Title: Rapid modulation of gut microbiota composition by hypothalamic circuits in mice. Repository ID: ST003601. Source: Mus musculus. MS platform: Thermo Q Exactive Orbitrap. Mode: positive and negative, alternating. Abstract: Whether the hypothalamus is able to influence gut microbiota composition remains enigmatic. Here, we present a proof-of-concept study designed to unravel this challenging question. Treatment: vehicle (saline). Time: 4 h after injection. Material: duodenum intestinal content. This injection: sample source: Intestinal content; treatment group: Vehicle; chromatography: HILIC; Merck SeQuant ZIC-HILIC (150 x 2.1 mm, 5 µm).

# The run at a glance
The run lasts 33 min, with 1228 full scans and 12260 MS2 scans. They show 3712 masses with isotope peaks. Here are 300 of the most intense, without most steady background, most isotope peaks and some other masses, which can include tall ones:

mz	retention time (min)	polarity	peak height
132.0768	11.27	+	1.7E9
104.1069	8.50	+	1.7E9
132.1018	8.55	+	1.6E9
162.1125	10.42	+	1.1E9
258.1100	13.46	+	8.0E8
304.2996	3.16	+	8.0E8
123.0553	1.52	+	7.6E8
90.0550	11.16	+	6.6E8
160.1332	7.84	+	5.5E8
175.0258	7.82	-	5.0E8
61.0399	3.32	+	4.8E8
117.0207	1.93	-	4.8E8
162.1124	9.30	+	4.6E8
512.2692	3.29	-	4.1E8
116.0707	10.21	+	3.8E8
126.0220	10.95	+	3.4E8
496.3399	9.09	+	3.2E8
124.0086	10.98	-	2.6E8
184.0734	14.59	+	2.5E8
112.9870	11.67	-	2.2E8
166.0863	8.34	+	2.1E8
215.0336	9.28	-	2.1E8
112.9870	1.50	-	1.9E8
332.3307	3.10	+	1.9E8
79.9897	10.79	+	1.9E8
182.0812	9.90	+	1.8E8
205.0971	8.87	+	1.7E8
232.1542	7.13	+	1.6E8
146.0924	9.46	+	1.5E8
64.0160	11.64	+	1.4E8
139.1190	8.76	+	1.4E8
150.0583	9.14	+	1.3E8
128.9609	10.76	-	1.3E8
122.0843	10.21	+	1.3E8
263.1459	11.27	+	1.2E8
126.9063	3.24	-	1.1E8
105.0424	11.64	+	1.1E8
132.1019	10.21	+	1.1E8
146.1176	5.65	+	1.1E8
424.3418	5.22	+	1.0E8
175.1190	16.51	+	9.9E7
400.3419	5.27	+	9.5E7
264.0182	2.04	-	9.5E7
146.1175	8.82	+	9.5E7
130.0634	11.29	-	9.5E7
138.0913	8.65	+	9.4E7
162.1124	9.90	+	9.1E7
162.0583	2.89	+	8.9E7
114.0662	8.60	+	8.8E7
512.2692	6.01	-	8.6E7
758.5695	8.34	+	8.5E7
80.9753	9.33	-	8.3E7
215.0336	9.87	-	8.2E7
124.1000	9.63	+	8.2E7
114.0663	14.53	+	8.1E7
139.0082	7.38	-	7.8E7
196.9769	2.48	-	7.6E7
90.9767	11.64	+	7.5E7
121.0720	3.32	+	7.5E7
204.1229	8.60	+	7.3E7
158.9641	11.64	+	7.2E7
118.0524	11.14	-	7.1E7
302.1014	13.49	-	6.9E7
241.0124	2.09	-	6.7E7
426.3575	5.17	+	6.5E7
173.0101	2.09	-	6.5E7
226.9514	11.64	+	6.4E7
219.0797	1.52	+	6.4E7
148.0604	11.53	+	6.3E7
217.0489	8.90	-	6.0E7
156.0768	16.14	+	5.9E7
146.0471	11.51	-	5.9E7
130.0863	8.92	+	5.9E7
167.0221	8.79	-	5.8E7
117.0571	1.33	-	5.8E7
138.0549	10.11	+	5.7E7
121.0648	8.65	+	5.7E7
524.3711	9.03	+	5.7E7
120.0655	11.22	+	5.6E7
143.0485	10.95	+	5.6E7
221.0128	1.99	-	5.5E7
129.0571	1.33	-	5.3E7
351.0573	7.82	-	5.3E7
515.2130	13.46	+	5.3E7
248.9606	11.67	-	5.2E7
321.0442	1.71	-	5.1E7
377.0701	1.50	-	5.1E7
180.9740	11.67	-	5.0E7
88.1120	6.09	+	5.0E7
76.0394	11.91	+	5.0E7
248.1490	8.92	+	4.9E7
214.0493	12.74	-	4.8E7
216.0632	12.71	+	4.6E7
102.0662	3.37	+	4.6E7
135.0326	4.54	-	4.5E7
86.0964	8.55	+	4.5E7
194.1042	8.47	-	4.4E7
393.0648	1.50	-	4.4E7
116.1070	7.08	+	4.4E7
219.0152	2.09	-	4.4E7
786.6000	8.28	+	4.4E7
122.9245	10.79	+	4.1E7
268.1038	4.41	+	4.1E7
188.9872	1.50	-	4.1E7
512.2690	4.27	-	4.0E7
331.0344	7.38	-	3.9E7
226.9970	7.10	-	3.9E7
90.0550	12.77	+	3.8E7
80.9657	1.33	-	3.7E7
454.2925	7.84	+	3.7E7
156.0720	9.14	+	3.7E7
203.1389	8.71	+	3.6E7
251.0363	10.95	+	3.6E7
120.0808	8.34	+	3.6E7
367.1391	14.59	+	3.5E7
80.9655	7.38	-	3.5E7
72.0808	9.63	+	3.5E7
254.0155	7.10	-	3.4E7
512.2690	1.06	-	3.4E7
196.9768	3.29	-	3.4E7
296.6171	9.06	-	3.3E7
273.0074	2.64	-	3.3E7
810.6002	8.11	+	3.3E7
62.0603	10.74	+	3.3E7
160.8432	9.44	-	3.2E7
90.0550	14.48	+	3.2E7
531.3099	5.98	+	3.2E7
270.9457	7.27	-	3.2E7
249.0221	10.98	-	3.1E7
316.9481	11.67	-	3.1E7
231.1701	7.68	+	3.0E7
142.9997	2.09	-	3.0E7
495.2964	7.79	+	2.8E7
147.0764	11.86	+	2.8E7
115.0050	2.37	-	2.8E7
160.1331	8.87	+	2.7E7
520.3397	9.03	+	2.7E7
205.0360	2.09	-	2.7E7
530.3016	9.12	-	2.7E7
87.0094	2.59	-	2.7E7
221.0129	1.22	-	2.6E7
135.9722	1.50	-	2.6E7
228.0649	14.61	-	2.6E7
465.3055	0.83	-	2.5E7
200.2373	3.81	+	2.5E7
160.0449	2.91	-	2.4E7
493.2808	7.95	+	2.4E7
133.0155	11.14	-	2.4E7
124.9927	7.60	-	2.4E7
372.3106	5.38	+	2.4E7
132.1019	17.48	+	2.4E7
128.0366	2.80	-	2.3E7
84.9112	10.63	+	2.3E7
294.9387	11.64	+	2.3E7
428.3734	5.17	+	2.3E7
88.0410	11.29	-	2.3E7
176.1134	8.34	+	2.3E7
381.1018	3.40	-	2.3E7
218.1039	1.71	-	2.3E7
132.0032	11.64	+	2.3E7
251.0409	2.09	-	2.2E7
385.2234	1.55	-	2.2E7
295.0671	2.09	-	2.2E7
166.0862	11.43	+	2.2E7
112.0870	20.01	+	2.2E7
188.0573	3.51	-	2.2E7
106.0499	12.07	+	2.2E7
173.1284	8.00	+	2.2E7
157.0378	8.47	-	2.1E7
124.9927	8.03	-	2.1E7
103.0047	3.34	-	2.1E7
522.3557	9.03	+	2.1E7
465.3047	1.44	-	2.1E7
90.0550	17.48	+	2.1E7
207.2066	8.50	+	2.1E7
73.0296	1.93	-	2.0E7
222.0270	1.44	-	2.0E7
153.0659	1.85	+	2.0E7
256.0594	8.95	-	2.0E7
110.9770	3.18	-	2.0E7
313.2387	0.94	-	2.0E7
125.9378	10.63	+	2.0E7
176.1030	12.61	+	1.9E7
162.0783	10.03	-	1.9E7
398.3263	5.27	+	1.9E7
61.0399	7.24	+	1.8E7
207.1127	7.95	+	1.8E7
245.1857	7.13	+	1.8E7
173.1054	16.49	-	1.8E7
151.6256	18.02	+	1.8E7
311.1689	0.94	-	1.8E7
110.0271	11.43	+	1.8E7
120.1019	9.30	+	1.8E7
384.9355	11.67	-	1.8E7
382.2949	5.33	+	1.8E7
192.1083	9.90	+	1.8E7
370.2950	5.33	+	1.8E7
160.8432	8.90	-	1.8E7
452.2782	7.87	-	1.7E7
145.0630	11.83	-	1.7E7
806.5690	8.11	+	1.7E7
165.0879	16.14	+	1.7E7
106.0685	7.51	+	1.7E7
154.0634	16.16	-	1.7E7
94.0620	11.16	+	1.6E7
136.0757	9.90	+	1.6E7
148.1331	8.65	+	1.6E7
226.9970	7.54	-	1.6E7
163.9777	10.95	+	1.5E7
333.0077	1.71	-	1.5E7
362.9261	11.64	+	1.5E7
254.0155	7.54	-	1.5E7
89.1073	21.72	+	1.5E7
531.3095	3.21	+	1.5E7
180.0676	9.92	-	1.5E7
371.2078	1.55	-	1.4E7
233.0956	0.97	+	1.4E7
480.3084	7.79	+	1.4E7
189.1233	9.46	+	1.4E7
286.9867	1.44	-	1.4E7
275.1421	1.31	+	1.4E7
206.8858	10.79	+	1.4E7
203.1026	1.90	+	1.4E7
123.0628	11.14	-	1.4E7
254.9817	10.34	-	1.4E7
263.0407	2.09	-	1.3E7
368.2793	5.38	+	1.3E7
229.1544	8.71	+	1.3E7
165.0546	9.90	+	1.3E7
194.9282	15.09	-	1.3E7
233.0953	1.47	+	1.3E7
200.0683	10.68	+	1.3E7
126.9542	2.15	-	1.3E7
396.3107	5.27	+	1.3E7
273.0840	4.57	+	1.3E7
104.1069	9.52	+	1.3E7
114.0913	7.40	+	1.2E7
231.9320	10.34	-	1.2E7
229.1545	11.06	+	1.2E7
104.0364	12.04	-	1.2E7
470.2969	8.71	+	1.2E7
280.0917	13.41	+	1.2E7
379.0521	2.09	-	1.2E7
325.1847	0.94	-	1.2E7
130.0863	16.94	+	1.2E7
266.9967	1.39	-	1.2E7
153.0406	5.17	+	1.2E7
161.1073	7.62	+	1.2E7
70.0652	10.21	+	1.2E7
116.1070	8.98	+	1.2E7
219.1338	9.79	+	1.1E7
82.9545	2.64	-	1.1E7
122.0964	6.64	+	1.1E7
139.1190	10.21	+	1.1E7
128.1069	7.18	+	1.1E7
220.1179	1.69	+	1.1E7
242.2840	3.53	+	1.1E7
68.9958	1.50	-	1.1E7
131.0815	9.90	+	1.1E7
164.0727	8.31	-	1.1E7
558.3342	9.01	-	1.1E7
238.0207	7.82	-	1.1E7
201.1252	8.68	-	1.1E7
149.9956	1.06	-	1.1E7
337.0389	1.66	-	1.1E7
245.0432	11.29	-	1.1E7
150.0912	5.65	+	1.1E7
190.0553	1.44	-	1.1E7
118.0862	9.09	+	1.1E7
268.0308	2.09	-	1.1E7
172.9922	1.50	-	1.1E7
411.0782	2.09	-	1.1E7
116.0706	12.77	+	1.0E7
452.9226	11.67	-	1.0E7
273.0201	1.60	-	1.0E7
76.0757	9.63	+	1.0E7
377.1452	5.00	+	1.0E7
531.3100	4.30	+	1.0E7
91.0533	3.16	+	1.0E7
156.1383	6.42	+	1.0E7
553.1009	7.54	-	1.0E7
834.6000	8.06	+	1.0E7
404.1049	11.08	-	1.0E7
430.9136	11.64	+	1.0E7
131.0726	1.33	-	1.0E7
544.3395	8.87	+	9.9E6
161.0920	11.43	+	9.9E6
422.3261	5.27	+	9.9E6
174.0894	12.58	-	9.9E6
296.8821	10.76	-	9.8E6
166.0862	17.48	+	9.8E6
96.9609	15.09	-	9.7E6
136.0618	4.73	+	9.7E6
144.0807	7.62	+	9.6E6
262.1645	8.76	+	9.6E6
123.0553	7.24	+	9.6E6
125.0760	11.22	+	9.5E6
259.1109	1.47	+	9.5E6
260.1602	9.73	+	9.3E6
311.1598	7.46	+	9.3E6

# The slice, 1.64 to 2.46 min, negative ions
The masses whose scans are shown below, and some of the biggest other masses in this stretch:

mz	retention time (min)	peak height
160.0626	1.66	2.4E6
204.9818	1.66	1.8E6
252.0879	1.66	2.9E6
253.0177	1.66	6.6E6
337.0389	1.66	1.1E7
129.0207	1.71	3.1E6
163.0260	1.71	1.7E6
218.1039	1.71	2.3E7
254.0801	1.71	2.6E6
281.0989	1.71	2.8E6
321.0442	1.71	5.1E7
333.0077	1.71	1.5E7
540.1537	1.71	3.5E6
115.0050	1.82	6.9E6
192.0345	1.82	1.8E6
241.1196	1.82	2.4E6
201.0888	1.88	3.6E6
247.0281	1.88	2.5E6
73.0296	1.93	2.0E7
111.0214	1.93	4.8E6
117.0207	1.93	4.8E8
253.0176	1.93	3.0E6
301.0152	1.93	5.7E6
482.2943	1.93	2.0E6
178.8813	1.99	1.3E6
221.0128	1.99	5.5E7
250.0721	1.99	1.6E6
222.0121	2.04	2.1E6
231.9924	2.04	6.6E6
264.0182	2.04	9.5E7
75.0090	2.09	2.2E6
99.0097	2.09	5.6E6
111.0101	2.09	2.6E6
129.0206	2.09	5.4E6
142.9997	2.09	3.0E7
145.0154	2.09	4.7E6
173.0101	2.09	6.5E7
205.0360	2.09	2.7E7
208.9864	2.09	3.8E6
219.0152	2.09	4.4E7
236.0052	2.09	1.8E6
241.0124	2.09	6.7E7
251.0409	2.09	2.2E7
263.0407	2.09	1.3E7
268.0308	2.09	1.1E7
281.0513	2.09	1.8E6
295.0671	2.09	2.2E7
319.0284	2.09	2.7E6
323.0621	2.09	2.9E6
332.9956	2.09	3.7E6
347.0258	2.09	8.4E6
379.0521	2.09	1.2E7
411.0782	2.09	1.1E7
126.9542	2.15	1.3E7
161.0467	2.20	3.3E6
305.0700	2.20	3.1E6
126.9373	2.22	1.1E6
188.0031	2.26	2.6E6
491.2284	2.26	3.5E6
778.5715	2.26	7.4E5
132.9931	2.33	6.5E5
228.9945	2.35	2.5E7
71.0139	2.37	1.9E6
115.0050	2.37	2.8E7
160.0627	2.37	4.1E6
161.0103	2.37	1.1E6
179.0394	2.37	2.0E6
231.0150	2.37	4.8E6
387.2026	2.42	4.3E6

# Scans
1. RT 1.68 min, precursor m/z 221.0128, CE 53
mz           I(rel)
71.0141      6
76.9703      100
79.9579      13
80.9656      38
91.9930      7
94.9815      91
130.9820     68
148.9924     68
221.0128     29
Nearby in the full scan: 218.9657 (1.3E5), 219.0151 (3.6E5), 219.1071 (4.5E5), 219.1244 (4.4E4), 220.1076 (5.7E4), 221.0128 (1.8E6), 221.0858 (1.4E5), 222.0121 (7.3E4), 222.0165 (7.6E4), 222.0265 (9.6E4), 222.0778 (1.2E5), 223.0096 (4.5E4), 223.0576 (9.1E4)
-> Reads as inorganic or metal-containing ion.

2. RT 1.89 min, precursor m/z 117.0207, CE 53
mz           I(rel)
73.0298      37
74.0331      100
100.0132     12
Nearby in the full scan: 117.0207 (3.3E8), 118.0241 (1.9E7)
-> Reads as inorganic or metal-containing ion. A better scan would help confirm this.

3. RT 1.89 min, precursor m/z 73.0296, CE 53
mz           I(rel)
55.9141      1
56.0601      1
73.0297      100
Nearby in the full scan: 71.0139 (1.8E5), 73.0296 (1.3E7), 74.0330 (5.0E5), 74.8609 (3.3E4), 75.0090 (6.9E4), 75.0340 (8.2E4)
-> Ion formula C3H5O2-; adduct and structure open. A better scan would help confirm this.

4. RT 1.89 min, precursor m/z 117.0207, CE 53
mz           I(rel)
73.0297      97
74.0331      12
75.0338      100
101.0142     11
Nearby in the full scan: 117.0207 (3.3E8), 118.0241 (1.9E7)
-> Reads as inorganic or metal-containing ion. A better scan would help confirm this.

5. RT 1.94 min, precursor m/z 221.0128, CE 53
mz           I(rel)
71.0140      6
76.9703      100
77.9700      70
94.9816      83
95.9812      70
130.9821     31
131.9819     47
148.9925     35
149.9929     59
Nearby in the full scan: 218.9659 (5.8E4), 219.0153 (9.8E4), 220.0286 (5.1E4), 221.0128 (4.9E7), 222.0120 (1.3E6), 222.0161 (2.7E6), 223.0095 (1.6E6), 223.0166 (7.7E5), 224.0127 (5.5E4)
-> Reads as inorganic or metal-containing ion.

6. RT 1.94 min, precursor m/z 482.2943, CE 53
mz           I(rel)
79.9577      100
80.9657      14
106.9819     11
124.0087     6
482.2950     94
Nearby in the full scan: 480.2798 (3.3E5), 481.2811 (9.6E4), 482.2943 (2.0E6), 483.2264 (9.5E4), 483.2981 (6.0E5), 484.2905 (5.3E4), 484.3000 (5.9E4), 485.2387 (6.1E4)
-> Likely formula C26H45NO5S ([M-H]-, ion C26H44NO5S-).
Chance of each structure for C26H45NO5S [M-H]-: 0.16 CC(CCC(=O)O)C1CCC2C3CCC4CC(NCCS(=O)(=O)O)CCC4(C)C3CCC12C; 0.12 CC(CCC(=O)NCCS(=O)(=O)O)C1CCC2C3C(O)CC4CCCCC4(C)C3CCC12C; 0.05 Taurolithocholic acid, CC(CCC(=O)NCCS(=O)(=O)O)C1CCC2C3CCC4CC(O)CCC4(C)C3CCC12C; 0.67 other
Fragment ions: 80.9657 HO3S-; 106.9819 C2H3O3S-; 482.2950 precursor

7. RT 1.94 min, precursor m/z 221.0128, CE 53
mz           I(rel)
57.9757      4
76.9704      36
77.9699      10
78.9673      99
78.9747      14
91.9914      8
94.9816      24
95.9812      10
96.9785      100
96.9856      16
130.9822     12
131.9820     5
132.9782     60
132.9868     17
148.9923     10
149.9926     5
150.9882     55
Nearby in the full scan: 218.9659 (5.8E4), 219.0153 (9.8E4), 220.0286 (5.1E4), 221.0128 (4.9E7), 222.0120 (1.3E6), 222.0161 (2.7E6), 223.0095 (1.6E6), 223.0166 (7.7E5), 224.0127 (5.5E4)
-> Reads as inorganic or metal-containing ion.

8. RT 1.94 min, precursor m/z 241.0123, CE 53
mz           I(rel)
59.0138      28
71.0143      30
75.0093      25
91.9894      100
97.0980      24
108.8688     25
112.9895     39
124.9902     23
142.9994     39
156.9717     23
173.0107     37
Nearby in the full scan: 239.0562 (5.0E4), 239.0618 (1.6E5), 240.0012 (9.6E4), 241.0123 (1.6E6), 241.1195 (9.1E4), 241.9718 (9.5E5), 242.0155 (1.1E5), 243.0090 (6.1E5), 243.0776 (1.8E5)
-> Ion formula probably C7H10ClO7-. Another ion of the same compound would help confirm this.

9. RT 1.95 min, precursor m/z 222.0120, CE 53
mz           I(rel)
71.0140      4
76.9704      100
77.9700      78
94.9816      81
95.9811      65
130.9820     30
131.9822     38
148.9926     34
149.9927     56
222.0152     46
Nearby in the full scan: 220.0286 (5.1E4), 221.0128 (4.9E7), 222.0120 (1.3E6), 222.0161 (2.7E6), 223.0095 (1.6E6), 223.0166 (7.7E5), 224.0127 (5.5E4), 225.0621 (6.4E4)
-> Reads as inorganic or metal-containing ion. The spectrum may be mixed.

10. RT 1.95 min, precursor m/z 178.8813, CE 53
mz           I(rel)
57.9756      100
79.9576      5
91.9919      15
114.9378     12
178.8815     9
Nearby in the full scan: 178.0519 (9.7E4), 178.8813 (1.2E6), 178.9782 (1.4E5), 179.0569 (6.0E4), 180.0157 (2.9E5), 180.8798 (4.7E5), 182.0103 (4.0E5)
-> Reads as inorganic or metal-containing ion.

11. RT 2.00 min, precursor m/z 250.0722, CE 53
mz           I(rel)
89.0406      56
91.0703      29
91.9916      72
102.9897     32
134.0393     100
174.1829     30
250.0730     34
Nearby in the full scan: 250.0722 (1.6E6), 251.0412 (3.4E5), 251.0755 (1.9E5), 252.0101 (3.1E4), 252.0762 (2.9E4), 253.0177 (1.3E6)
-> Ion formula probably C12H12NO5-. A better scan would help confirm this.

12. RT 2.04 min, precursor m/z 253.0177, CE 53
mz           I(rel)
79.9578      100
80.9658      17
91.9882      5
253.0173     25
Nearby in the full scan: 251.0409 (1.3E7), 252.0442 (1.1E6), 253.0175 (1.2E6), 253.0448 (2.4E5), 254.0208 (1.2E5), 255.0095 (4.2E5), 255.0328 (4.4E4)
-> Likely formula C11H10O5S ([M-H]-, ion C11H9O5S-).
Chance of each structure for C11H10O5S [M-H]-: 0.21 menadione sulfonic acid, CC1(S(=O)(=O)O)CC(=O)c2ccccc2C1=O; 0.79 other
Fragment ions: 80.9658 HO3S-; 253.0173 precursor

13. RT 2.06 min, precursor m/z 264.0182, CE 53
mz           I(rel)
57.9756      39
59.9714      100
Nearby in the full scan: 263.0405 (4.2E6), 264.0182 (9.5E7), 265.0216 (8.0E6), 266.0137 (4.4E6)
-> Reads as inorganic or metal-containing ion. A better scan would help confirm this.

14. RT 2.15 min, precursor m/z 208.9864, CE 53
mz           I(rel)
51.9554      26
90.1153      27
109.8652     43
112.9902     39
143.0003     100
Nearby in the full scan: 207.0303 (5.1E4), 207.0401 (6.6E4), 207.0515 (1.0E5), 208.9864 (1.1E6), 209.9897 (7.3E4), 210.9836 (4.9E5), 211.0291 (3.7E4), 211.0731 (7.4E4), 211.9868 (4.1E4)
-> Ion formula probably C6H6ClO6-. Another ion of the same compound would help confirm this. Some main peaks are unassigned, so the spectrum may be mixed.

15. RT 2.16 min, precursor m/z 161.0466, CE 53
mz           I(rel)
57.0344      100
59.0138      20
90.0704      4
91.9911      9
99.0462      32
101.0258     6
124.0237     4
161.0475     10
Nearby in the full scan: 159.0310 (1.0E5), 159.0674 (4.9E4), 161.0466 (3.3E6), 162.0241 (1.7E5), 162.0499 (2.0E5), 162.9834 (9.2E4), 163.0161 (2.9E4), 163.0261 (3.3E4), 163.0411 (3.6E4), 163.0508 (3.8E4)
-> Likely formula C6H10O5 ([M-H]-, ion C6H9O5-).
Chance of each structure for C6H10O5 [M-H]-: 0.31 Meglutol, CC(O)(CC(=O)O)CC(=O)O; 0.04 3-Hydroxyadipic acid, O=C(O)CCC(O)CC(=O)O; 0.65 other
Fragment ions: 57.0344 C3H5O-; 59.0138 C2H3O2-; 99.0462 C5H7O2- (loss of CH2O3); 161.0475 precursor

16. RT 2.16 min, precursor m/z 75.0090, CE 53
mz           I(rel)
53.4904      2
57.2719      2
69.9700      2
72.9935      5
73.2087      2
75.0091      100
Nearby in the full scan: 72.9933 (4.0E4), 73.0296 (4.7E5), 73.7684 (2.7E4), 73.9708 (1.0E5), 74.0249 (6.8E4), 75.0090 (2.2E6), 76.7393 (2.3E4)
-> This mass peaks at the same time as that of scan 8, which has this ion among its fragments, so it may be a piece formed before the scan. From this scan alone: Likely formula C2H4O3 ([M-H]-, ion C2H3O3-).

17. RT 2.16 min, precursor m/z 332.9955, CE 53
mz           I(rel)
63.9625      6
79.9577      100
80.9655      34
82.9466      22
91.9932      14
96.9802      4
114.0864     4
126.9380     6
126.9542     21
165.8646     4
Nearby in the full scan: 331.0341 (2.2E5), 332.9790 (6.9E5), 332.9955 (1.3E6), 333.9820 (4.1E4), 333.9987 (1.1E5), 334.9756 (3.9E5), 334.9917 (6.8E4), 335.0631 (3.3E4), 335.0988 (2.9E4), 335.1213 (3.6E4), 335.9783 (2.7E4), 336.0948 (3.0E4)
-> Reads as inorganic or metal-containing ion.

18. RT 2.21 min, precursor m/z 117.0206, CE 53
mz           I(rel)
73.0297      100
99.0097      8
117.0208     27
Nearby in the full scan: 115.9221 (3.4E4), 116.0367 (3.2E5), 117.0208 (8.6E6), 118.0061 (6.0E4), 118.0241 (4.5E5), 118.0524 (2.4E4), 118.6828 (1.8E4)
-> Ion formula probably C5HN4-. Another ion of the same compound would help confirm this.

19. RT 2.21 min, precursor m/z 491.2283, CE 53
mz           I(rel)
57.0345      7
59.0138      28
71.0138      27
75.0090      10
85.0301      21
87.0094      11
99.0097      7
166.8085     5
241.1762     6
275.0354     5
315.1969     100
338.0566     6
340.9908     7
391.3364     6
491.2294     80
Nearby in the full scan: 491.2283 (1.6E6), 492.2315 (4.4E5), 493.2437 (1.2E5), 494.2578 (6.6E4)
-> Likely formula C26H36O9 ([M-H]-, ion C26H35O9-).
Fragment ions: 57.0345 C3H5O-; 59.0138 C2H3O2-; 71.0138 C3H3O2-; 75.0090 C2H3O3-; 85.0301 C4H5O2-; 87.0094 C3H3O3-; 99.0097 C4H3O3-; 315.1969 C20H27O3-; 491.2294 precursor

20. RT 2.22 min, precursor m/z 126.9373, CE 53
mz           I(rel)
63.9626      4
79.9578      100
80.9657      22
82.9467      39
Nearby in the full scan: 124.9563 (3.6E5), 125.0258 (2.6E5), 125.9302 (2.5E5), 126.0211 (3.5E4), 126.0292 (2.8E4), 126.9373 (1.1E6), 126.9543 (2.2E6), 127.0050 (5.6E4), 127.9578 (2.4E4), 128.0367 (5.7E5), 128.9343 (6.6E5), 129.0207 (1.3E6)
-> Reads as inorganic or metal-containing ion. The spectrum may be mixed.

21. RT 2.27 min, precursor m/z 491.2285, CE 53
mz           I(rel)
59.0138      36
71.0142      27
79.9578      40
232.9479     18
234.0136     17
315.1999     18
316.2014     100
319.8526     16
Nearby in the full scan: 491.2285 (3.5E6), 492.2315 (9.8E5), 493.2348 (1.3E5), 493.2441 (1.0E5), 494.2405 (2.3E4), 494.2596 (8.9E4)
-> Ion formula probably C26H35O9-. A better scan would help confirm this.

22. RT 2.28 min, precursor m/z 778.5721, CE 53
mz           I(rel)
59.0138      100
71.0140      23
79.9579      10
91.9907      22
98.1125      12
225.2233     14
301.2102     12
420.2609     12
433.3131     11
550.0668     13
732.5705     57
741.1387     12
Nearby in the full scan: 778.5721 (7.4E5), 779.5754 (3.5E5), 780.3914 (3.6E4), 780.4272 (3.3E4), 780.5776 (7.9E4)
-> Likely the lipid HexCer 34:0;O4 (C40H79NO10, [M+HCOO]-).
Fragment ions: 59.0138 C2H3O2-; 71.0140 C3H3O2-; 225.2233 C15H29O-; 420.2609 C20H38NO8-

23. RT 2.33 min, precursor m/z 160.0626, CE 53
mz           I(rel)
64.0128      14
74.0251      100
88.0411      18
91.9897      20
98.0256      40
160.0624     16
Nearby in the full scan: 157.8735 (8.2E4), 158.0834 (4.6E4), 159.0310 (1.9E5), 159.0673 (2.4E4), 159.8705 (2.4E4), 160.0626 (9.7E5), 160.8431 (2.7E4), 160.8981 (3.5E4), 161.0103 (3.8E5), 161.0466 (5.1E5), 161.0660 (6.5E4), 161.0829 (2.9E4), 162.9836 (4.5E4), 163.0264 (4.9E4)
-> Likely formula C6H11NO4 ([M-H]-, ion C6H10NO4-). Class: Carboxylic acids and derivatives.
Chance of each structure for C6H11NO4 [M-H]-: 0.28 N-acetyl-threonine, CC(=O)NC(C(=O)O)C(C)O; 0.72 other
Fragment ions: 74.0251 C2H4NO2- (loss of C4H6O2); 88.0411 C3H6NO2- (loss of C3H4O2); 98.0256 C4H4NO2- (loss of C2H6O2); 160.0624 precursor

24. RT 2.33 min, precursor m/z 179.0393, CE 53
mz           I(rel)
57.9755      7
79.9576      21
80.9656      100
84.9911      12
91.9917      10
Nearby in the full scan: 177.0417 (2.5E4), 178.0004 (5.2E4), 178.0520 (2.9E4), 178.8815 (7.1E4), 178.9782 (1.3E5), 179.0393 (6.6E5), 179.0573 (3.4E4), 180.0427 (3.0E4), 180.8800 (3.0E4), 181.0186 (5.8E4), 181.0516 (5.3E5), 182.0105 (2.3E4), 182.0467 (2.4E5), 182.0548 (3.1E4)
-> Reads as inorganic or metal-containing ion.

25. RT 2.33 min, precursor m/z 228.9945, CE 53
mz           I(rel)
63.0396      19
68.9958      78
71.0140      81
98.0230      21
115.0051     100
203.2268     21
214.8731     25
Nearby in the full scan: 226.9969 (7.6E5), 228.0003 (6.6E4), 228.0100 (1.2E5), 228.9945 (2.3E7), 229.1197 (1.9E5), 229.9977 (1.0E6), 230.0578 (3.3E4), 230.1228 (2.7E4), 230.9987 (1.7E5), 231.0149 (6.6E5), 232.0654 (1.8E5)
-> Ion formula C4H3F6O4-; adduct and structure open. A better scan would help confirm this.

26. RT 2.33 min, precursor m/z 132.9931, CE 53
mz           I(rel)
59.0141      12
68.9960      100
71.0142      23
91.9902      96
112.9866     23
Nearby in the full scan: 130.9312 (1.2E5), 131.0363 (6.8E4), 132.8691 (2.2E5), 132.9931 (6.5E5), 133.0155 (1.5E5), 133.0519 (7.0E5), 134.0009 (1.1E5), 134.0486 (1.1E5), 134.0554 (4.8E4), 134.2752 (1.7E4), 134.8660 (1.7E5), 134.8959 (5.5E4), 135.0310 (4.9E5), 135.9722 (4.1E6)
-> Fragments with one fitting formula: 71.0142 C3H3O2-, 59.0141 C2H3O2-. Formula: undetermined. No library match. The spectrum may be mixed.

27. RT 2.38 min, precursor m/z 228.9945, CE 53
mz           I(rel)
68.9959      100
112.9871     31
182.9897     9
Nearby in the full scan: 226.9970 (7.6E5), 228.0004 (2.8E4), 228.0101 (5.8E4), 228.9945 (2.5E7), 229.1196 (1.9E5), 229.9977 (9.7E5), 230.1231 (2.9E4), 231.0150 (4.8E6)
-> Ion formula probably C4H3F6O4-.
Fragment ions: 68.9959 CF3-; 182.9897 C3HF6O2- (loss of CH2O2)

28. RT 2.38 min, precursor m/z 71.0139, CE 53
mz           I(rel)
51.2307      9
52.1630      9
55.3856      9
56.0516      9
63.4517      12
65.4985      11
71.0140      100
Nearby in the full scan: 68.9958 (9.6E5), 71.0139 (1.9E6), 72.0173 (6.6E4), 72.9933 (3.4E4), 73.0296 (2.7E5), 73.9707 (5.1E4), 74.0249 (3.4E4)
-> Ion formula probably C3H3O2-. Possibly formed in the source.

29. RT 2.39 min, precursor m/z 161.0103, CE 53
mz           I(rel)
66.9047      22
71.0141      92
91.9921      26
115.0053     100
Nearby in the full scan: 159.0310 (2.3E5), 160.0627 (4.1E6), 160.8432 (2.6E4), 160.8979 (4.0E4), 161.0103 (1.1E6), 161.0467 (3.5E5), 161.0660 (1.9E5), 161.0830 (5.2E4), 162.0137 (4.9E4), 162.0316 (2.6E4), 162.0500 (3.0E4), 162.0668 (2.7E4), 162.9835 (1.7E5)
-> Ion formula probably C5H5O6-.

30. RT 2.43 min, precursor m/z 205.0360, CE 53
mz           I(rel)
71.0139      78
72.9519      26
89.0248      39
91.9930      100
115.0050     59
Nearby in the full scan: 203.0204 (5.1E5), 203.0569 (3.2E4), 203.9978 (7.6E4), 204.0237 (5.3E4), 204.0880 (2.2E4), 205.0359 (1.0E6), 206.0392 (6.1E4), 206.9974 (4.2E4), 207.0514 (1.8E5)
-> This mass peaks at the same time as that of scan 8, and the two masses fit one molecule, C7H10O7, as [M+Cl]- there and [M-H]- here. So this ion is probably C7H9O7-.

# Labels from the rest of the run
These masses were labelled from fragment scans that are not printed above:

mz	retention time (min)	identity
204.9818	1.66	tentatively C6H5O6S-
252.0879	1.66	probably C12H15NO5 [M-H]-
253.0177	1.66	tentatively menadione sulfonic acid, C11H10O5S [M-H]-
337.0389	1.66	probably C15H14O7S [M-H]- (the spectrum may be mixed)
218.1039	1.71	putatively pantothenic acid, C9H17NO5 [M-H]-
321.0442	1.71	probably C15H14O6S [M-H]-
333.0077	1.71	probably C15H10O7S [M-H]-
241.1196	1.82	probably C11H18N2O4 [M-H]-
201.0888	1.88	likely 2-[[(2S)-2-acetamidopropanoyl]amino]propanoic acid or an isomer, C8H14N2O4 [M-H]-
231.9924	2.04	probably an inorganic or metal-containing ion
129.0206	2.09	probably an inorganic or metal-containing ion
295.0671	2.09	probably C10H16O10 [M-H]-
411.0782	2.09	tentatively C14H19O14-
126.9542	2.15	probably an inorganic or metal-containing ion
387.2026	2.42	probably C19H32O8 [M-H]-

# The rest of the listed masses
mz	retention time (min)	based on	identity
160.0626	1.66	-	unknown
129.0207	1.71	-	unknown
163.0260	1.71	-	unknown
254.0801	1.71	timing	probably [M+Cl]- of the molecule that gives 218.1039 (putatively pantothenic acid)
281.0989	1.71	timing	probably [M+NO3]- of the molecule that gives 218.1039 (putatively pantothenic acid)
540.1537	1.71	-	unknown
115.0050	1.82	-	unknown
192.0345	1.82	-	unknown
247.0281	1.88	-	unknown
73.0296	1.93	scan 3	probably C3H5O2-
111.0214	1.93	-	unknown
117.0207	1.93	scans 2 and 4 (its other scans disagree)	probably an inorganic or metal-containing ion
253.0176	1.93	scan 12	probably C11H10O5S [M-H]-
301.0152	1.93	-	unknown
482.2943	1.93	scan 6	probably C26H45NO5S [M-H]-
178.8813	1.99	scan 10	probably an inorganic or metal-containing ion
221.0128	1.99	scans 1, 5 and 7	probably an inorganic or metal-containing ion
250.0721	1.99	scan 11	tentatively C12H12NO5-
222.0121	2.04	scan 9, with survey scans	probably an isotope peak of 219.0152
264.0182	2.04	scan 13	probably an inorganic or metal-containing ion
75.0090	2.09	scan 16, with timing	C2H3O3-, probably an in-source fragment of the molecule that gives 241.0124 (tentatively C7H10O7)
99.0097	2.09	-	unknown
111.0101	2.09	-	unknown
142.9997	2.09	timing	probably an in-source fragment of the molecule that gives 241.0124 (tentatively C7H10O7)
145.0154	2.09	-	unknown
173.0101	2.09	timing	probably [M-H]- of the molecule that gives 208.9864 (tentatively C6H6O6)
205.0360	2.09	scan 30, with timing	probably [M-H]- of the molecule that gives 241.0124 (tentatively C7H10O7)
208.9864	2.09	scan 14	tentatively C6H6ClO6- (the spectrum may be mixed), which with 173.0101, 219.0152, 236.0052 and 347.0258 fits [M+Cl]- of C6H6O6
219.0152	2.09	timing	probably [M+HCOO]- of the molecule that gives 208.9864 (tentatively C6H6O6)
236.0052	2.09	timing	probably [M+NO3]- of the molecule that gives 208.9864 (tentatively C6H6O6)
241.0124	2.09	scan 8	tentatively C7H10ClO7-, which with 205.0360, 251.0409, 268.0308, 319.0284, 75.0090 and 142.9997 fits [M+Cl]- of C7H10O7
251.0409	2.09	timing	probably [M+HCOO]- of the molecule that gives 241.0124 (tentatively C7H10O7)
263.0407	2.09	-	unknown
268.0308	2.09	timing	probably [M+NO3]- of the molecule that gives 241.0124 (tentatively C7H10O7)
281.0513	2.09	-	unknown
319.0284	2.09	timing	probably [M+CF3COO]- of the molecule that gives 241.0124 (tentatively C7H10O7)
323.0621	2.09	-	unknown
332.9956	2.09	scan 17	probably an inorganic or metal-containing ion
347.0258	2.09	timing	probably [2M-H]- of the molecule that gives 208.9864 (tentatively C6H6O6)
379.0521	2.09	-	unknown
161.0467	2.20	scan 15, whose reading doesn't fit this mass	unknown
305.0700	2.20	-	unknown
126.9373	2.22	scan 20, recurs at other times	probably an inorganic or metal-containing ion (perhaps background, or a peak's tail)
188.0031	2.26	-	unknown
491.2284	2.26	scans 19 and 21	probably C26H36O9 [M-H]-
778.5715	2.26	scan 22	likely HexCer 34:0;O4, C40H79NO10 [M+HCOO]-
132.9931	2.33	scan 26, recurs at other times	unknown (perhaps background, or a peak's tail)
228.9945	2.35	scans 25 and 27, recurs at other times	probably C4H3F6O4- (perhaps background, or a peak's tail)
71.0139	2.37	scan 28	tentatively C3H3O2-
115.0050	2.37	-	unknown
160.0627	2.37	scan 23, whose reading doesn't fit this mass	unknown
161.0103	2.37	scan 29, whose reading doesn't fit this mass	unknown
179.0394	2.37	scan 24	probably an inorganic or metal-containing ion
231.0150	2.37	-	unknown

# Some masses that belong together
- At 1.71 min, 3 masses probably come from one molecule, putatively pantothenic acid (C9H17NO5): 218.1039 [M-H]-, 254.0801 [M+Cl]- and 281.0989 [M+NO3]-.
- At 2.09 min, 7 masses probably come from one molecule, C7H10O7: 241.0124 [M+Cl]-, 205.0360 [M-H]-, 251.0409 [M+HCOO]-, 268.0308 [M+NO3]-, 319.0284 [M+CF3COO]-, 75.0090 fragment and 142.9997 fragment.
- At 2.09 min, 5 masses probably come from one molecule, C6H6O6: 208.9864 [M+Cl]-, 173.0101 [M-H]-, 219.0152 [M+HCOO]-, 236.0052 [M+NO3]- and 347.0258 [2M-H]-.